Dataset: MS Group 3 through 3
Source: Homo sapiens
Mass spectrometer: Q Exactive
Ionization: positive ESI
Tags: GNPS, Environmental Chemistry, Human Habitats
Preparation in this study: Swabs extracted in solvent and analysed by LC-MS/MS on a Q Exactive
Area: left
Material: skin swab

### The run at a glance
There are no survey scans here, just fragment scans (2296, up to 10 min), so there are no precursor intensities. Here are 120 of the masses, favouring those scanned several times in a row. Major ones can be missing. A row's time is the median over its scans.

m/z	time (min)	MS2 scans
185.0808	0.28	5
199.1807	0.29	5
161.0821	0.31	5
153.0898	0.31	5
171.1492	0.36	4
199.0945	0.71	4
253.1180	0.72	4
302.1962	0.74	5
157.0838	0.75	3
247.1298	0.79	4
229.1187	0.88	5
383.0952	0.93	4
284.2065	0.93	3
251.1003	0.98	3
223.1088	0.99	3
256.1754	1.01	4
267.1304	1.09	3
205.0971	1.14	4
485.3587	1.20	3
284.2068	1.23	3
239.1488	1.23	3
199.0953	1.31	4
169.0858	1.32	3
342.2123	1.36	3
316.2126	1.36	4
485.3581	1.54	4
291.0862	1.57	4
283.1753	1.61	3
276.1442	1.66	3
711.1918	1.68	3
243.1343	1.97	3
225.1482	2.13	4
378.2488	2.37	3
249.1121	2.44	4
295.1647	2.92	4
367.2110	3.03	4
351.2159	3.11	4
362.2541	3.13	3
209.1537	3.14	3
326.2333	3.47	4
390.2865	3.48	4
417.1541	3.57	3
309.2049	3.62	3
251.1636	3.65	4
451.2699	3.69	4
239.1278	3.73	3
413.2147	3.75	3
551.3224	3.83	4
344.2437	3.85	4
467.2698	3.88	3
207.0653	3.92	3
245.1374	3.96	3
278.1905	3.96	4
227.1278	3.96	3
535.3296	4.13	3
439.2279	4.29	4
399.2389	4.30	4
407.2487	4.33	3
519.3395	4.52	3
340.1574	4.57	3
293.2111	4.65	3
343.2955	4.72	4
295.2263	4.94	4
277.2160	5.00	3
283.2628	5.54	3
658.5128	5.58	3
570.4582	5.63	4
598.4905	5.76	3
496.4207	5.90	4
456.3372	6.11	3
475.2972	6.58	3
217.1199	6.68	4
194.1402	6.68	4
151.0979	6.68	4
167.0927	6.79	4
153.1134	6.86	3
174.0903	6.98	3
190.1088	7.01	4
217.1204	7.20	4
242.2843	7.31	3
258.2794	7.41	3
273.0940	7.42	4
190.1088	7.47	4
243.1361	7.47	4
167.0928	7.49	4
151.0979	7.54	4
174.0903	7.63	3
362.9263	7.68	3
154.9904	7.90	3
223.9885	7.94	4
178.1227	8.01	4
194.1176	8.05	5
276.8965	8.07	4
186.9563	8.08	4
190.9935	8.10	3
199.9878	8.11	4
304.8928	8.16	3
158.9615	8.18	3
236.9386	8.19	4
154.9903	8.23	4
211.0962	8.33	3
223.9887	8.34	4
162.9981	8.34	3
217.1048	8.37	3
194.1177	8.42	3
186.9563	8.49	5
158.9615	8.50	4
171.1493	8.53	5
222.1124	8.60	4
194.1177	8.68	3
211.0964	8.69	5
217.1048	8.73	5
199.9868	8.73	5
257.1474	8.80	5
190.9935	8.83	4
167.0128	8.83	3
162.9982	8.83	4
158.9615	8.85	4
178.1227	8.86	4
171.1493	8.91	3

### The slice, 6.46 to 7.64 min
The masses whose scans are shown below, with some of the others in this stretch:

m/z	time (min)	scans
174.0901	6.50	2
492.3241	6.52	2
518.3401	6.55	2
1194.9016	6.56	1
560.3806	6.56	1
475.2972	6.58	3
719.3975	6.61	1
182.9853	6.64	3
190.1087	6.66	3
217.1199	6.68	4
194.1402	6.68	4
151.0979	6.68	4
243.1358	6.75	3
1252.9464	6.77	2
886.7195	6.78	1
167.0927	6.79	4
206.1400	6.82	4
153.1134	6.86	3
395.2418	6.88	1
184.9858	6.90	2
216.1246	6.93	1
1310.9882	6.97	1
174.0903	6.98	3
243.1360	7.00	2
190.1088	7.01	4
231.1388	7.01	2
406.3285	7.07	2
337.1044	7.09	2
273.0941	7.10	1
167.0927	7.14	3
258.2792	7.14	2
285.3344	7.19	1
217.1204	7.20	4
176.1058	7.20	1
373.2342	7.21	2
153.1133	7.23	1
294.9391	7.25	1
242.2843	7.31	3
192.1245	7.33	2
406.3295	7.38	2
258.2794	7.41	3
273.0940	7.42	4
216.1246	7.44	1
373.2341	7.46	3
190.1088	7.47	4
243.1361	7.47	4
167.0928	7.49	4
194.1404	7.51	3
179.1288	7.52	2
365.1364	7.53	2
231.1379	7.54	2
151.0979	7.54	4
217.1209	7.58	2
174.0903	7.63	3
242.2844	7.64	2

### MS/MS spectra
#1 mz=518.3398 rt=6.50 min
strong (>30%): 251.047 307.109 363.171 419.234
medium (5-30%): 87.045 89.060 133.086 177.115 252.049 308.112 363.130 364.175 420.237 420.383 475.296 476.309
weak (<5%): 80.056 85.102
Tentative composition C30H49NO4P+. Confidence 0.70.
Annotated peaks:
- 251.047: C12H12O4P+
- 307.109: C16H20O4P+
- 363.171: C20H28O4P+
- 419.234: C24H36O4P+ (C6H13N lost)
- 475.296: C28H44O4P+ (C2H5N lost)

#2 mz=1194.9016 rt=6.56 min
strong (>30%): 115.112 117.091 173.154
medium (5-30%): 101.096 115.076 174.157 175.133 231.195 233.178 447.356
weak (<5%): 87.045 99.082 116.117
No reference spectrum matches. Formula: undetermined. Fragments with one fitting formula: 117.091 C6H13O2+, 115.112 C7H15O+, 115.076 C6H11O2+, 101.096 C6H13O+.

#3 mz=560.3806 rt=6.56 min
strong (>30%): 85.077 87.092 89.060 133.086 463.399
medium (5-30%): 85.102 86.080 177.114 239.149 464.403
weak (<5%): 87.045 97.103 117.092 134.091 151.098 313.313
[M+NH4]+ of C26H54O9S; a weak lead is CCCCCCCCCCCCCCCCOCCOCCOCCOCCOCCOS(=O)(=O)O or something close to it. Confidence 0.54. Likely class: Organic sulfuric acids and derivatives.
Annotated peaks:
- 85.102: C6H13+
- 87.045: C4H7O2+
- 89.060: C4H9O2+
- 133.086: C6H13O3+
- 177.114: C11H15NO+•
- 239.149: C10H23O6+
- 463.399: C26H55O6+ (H3NO3S lost)

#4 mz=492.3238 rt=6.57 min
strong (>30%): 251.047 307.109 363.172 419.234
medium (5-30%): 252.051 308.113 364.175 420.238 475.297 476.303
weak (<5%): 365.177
Tentatively bis(2,4-ditert-butylphenyl) hydrogen phosphate, CC(C)(C)c1ccc(OP(=O)(O)Oc2ccc(C(C)(C)C)cc2C(C)(C)C)c(C(C)(C)C)c1 (C28H43O4P, [M+NH4]+). Confidence 0.64. Likely class: Organic phosphoric acids and derivatives.
Chance of each structure for C28H43O4P [M+NH4]+:
- bis(2,4-ditert-butylphenyl) hydrogen phosphate, CC(C)(C)c1ccc(OP(=O)(O)Oc2ccc(C(C)(C)C)cc2C(C)(C)C)c(C(C)(C)C)c1 (0.64)
- bis(2,6-ditert-butylphenyl) hydrogen phosphate, CC(C)(C)c1cccc(C(C)(C)C)c1OP(=O)(O)Oc1c(C(C)(C)C)cccc1C(C)(C)C (0.04)
- bis(3,5-ditert-butylphenyl) hydrogen phosphate, CC(C)(C)c1cc(OP(=O)(O)Oc2cc(C(C)(C)C)cc(C(C)(C)C)c2)cc(C(C)(C)C)c1 (0.03)
- none of these (0.29)
Annotated peaks:
- 251.047: C12H12O4P+
- 307.109: C16H20O4P+
- 363.172: C20H28O4P+
- 419.234: C24H36O4P+ (C4H11N lost)
- 475.297: C28H44O4P+ (NH3 lost)

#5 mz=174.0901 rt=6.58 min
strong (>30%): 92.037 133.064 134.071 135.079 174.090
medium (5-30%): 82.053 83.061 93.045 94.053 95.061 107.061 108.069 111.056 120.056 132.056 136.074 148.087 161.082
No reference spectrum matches. Formula: undetermined. Fragments with one fitting formula: 134.071 C7H8N3+, 132.056 C7H6N3+, 120.056 C6H6N3+, 107.061 C6H7N2+.

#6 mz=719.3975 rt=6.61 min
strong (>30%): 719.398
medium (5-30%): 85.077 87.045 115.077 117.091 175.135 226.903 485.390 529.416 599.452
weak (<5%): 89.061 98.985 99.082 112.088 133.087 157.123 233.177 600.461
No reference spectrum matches. Formula: undetermined. Fragments with one fitting formula: 157.123 C9H17O2+, 133.087 C6H13O3+, 117.091 C6H13O2+, 89.061 C4H9O2+.

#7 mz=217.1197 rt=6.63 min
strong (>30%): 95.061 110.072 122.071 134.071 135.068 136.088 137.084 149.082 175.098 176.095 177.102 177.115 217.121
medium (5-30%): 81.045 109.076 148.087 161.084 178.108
Tentative composition C10H13N6+. The call may need more than this one scan. Confidence 0.82.
Annotated peaks:
- 81.045: C4H5N2+
- 95.061: C5H7N2+
- 109.076: C6H9N2+
- 110.072: C5H8N3+
- 122.071: C6H8N3+ (C4H5N3 lost)
- 134.071: C7H8N3+ (C3H5N3 lost)
- 148.087: C8H10N3+ (C2H3N3 lost)
- 149.082: C7H9N4+ (C3H4N2 lost)
- 175.098: C9H11N4+ (CH2N2 lost)
- 177.102: C8H11N5+•
- 178.108: C8H12N5+ (C2HN lost)
- 217.121: C10H13N6+ (precursor)

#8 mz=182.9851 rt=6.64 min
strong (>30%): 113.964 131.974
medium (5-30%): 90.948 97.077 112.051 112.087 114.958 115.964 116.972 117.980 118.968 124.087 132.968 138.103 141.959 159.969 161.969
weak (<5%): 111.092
Likely inorganic or metal-containing ion. Confidence 0.80.

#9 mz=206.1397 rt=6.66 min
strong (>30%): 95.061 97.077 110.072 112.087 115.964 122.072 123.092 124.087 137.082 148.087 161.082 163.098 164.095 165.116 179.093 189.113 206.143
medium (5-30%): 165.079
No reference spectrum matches. Formula: undetermined. Precursor loses NH3 to 189.113, C2H7N to 161.082. Fragments with one fitting formula: 148.087 C8H10N3+, 124.087 C6H10N3+, 123.092 C7H11N2+, 122.072 C6H8N3+, 97.077 C5H9N2+, 95.061 C5H7N2+.

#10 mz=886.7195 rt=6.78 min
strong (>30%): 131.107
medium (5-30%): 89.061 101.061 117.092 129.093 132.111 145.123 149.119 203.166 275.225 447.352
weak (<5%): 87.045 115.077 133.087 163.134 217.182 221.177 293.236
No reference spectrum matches. Formula: undetermined. Fragments with one fitting formula: 145.123 C8H17O2+, 117.092 C6H13O2+.

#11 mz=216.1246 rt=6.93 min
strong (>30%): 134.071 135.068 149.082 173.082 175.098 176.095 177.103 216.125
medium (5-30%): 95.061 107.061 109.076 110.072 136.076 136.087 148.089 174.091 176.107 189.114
Tentative composition C11H14N5+. The call may need more than this one scan. Confidence 0.73.
Annotated peaks:
- 95.061: C5H7N2+
- 107.061: C6H7N2+
- 109.076: C6H9N2+
- 110.072: C5H8N3+
- 134.071: C7H8N3+ (C4H6N2 lost)
- 136.087: C7H10N3+ (C4H4N2 lost)
- 149.082: C7H9N4+ (C4H5N lost)
- 173.082: C9H9N4+ (C2H5N lost)
- 174.091: C9H10N4+•
- 175.098: C9H11N4+ (C2H3N lost)
- 189.114: C10H13N4+ (HCN lost)
- 216.125: C11H14N5+ (precursor)

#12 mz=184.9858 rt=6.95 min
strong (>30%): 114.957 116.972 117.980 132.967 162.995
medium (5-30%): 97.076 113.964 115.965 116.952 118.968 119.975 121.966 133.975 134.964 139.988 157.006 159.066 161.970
Likely inorganic or metal-containing ion. Confidence 0.80.

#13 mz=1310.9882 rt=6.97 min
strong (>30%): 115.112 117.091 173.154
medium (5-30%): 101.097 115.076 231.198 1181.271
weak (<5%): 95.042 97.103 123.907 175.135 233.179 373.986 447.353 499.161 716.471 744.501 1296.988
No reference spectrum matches. Formula: undetermined. Fragments with one fitting formula: 117.091 C6H13O2+, 115.076 C6H11O2+, 101.097 C6H13O+.

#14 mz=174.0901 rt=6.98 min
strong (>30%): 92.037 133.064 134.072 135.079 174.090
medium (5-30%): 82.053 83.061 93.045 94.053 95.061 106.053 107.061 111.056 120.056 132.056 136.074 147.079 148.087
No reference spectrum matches. Formula: undetermined. Fragments with one fitting formula: 134.072 C7H8N3+, 132.056 C7H6N3+, 120.056 C6H6N3+, 107.061 C6H7N2+.

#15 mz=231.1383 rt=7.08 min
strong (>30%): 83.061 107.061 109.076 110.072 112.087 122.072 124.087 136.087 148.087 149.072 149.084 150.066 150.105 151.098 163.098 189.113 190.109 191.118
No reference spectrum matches. Formula: undetermined. Fragments with one fitting formula: 124.087 C6H10N3+, 109.076 C6H9N2+, 83.061 C4H7N2+.

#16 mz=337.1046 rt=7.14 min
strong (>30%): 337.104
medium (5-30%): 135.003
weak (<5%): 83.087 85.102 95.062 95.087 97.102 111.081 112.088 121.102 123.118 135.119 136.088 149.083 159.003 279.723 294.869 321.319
Tentative composition C18H18NaO5+. A better scan would help confirm this.

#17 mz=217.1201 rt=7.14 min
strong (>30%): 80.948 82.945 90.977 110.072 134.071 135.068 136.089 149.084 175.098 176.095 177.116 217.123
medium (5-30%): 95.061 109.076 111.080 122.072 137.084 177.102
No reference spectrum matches. Formula: undetermined. Fragments with one fitting formula: 134.071 C7H8N3+, 109.076 C6H9N2+, 95.061 C5H7N2+.

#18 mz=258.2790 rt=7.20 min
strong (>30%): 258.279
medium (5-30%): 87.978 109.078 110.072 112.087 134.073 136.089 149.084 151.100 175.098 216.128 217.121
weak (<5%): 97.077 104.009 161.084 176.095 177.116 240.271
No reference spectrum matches. Formula: undetermined.

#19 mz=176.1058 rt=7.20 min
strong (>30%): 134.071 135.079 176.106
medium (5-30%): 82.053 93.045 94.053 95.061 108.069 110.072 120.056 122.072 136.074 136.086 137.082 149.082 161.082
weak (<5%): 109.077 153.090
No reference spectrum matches. Formula: undetermined. Fragments with one fitting formula: 136.086 C7H10N3+, 134.071 C7H8N3+, 122.072 C6H8N3+, 120.056 C6H6N3+, 110.072 C5H8N3+.

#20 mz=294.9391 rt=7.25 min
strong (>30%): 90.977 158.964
Likely salt cluster ion. Confidence 0.80.

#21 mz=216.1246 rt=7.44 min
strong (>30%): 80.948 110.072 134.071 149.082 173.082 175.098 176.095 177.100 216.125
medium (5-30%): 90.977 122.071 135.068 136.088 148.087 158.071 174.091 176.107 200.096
Tentative composition C11H14N5+. The call may need more than this one scan. Confidence 0.79.
Annotated peaks:
- 110.072: C5H8N3+
- 122.071: C6H8N3+ (C5H6N2 lost)
- 134.071: C7H8N3+ (C4H6N2 lost)
- 148.087: C8H10N3+ (C3H4N2 lost)
- 149.082: C7H9N4+ (C4H5N lost)
- 158.071: C9H8N3+ (C2H6N2 lost)
- 173.082: C9H9N4+ (C2H5N lost)
- 174.091: C9H10N4+•
- 175.098: C9H11N4+ (C2H3N lost)
- 176.107: C9H12N4+•
- 216.125: C11H14N5+ (precursor)

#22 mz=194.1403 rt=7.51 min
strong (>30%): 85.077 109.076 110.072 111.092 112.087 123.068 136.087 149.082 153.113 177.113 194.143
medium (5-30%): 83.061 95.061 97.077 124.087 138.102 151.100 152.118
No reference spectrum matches. Tentative formulas, best first: C9H16N5+, score 0.89. Top candidate: [M+H]+ of C9H15N5. Assuming C9H16N5+: fragment formulas: 153.113 C7H13N4+, 152.118 C8H14N3+, 149.082 C7H9N4+, 138.102 C7H12N3+, 136.087 C7H10N3+, 124.087 C6H10N3+, 112.087 C5H10N3+, 111.092 C6H11N2+, 110.072 C5H8N3+, 109.076 C6H9N2+, 97.077 C5H9N2+, 95.061 C5H7N2+, 85.077 C4H9N2+, 83.061 C4H7N2+. Precursor loses NH3 to 177.113, C2H7N to 149.082.

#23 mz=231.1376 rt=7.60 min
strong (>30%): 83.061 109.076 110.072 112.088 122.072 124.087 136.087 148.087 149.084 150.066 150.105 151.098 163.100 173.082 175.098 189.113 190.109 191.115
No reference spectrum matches. Formula: undetermined. Fragments with one fitting formula: 124.087 C6H10N3+, 109.076 C6H9N2+, 83.061 C4H7N2+.

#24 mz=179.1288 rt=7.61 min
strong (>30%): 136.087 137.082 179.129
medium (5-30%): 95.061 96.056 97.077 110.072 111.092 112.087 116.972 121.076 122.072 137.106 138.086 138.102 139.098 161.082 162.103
Ion formula C9H15N4+; adduct and structure open. A better scan would help confirm this. Confidence 0.98.
Annotated peaks:
- 95.061: C5H7N2+ (C4H8N2 lost)
- 96.056: C4H6N3+ (C5H9N lost)
- 97.077: C5H9N2+ (C4H6N2 lost)
- 110.072: C5H8N3+ (C4H7N lost)
- 111.092: C6H11N2+ (C3H4N2 lost)
- 112.087: C5H10N3+ (C4H5N lost)
- 121.076: C7H9N2+ (C2H6N2 lost)
- 122.072: C6H8N3+ (C3H7N lost)
- 136.087: C7H10N3+ (C2H5N lost)
- 137.082: C6H9N4+ (C3H6 lost)
- 138.102: C7H12N3+ (C2H3N lost)
- 139.098: C6H11N4+ (C3H4 lost)
- 162.103: C9H12N3+ (NH3 lost)
- 179.129: C9H15N4+ (precursor)

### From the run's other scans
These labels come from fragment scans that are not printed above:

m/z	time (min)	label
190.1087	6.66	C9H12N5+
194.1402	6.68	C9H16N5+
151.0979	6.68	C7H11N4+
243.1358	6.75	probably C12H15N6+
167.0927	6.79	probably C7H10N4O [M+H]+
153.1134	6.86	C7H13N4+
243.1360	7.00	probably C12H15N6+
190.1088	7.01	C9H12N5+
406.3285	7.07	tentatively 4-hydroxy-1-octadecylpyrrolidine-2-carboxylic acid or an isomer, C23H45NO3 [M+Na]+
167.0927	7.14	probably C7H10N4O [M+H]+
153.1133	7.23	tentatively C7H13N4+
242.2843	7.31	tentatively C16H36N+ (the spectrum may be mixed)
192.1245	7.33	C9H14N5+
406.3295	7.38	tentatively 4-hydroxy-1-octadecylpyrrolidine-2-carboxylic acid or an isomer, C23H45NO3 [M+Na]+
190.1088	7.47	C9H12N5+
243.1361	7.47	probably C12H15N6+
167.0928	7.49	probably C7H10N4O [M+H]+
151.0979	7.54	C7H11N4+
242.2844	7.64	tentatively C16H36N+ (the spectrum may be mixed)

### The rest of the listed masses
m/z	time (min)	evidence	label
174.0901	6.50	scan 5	unlabelled
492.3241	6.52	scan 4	tentatively bis(2,4-ditert-butylphenyl) hydrogen phosphate, C28H43O4P [M+NH4]+, usually a lab contaminant
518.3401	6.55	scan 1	tentatively C30H49NO4P+
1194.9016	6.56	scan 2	unlabelled
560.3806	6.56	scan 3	tentatively CCCCCCCCCCCCCCCCOCCOCCOCCOCCOCCOS(=O)(=O)O or an isomer, C26H54O9S [M+NH4]+, usually a lab contaminant
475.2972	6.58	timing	probably [M+H]+ of the molecule that gives 492.3241 (C28H43O4P), usually a lab contaminant
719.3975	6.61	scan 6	unlabelled
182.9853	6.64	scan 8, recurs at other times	probably an inorganic or metal-containing ion (perhaps background, or a peak's tail)
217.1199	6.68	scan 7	tentatively C10H13N6+
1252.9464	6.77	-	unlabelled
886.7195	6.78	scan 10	unlabelled
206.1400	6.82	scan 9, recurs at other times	unlabelled (perhaps background, or a peak's tail)
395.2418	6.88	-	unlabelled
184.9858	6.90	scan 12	probably an inorganic or metal-containing ion
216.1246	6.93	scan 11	tentatively C11H14N5+
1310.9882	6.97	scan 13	unlabelled
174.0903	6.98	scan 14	unlabelled
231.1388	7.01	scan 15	unlabelled
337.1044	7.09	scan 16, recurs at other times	tentatively C18H18NaO5+ (perhaps background, or a peak's tail)
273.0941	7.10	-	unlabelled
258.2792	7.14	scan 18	unlabelled
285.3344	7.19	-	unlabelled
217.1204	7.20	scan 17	unlabelled
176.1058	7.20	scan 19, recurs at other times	unlabelled (perhaps background, or a peak's tail)
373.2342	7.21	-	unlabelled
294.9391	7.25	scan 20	probably a salt cluster ion
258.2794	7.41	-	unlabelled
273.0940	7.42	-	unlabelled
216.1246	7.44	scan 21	tentatively C11H14N5+
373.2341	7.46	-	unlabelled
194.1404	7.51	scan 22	unlabelled
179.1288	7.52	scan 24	probably C9H15N4+
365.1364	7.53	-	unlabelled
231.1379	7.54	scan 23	unlabelled
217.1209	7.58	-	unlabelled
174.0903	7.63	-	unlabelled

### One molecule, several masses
- At 6.52 min, 2 masses probably come from one molecule, tentatively bis(2,4-ditert-butylphenyl) hydrogen phosphate (C28H43O4P), usually a lab contaminant: 492.3241 [M+NH4]+ and 475.2972 [M+H]+.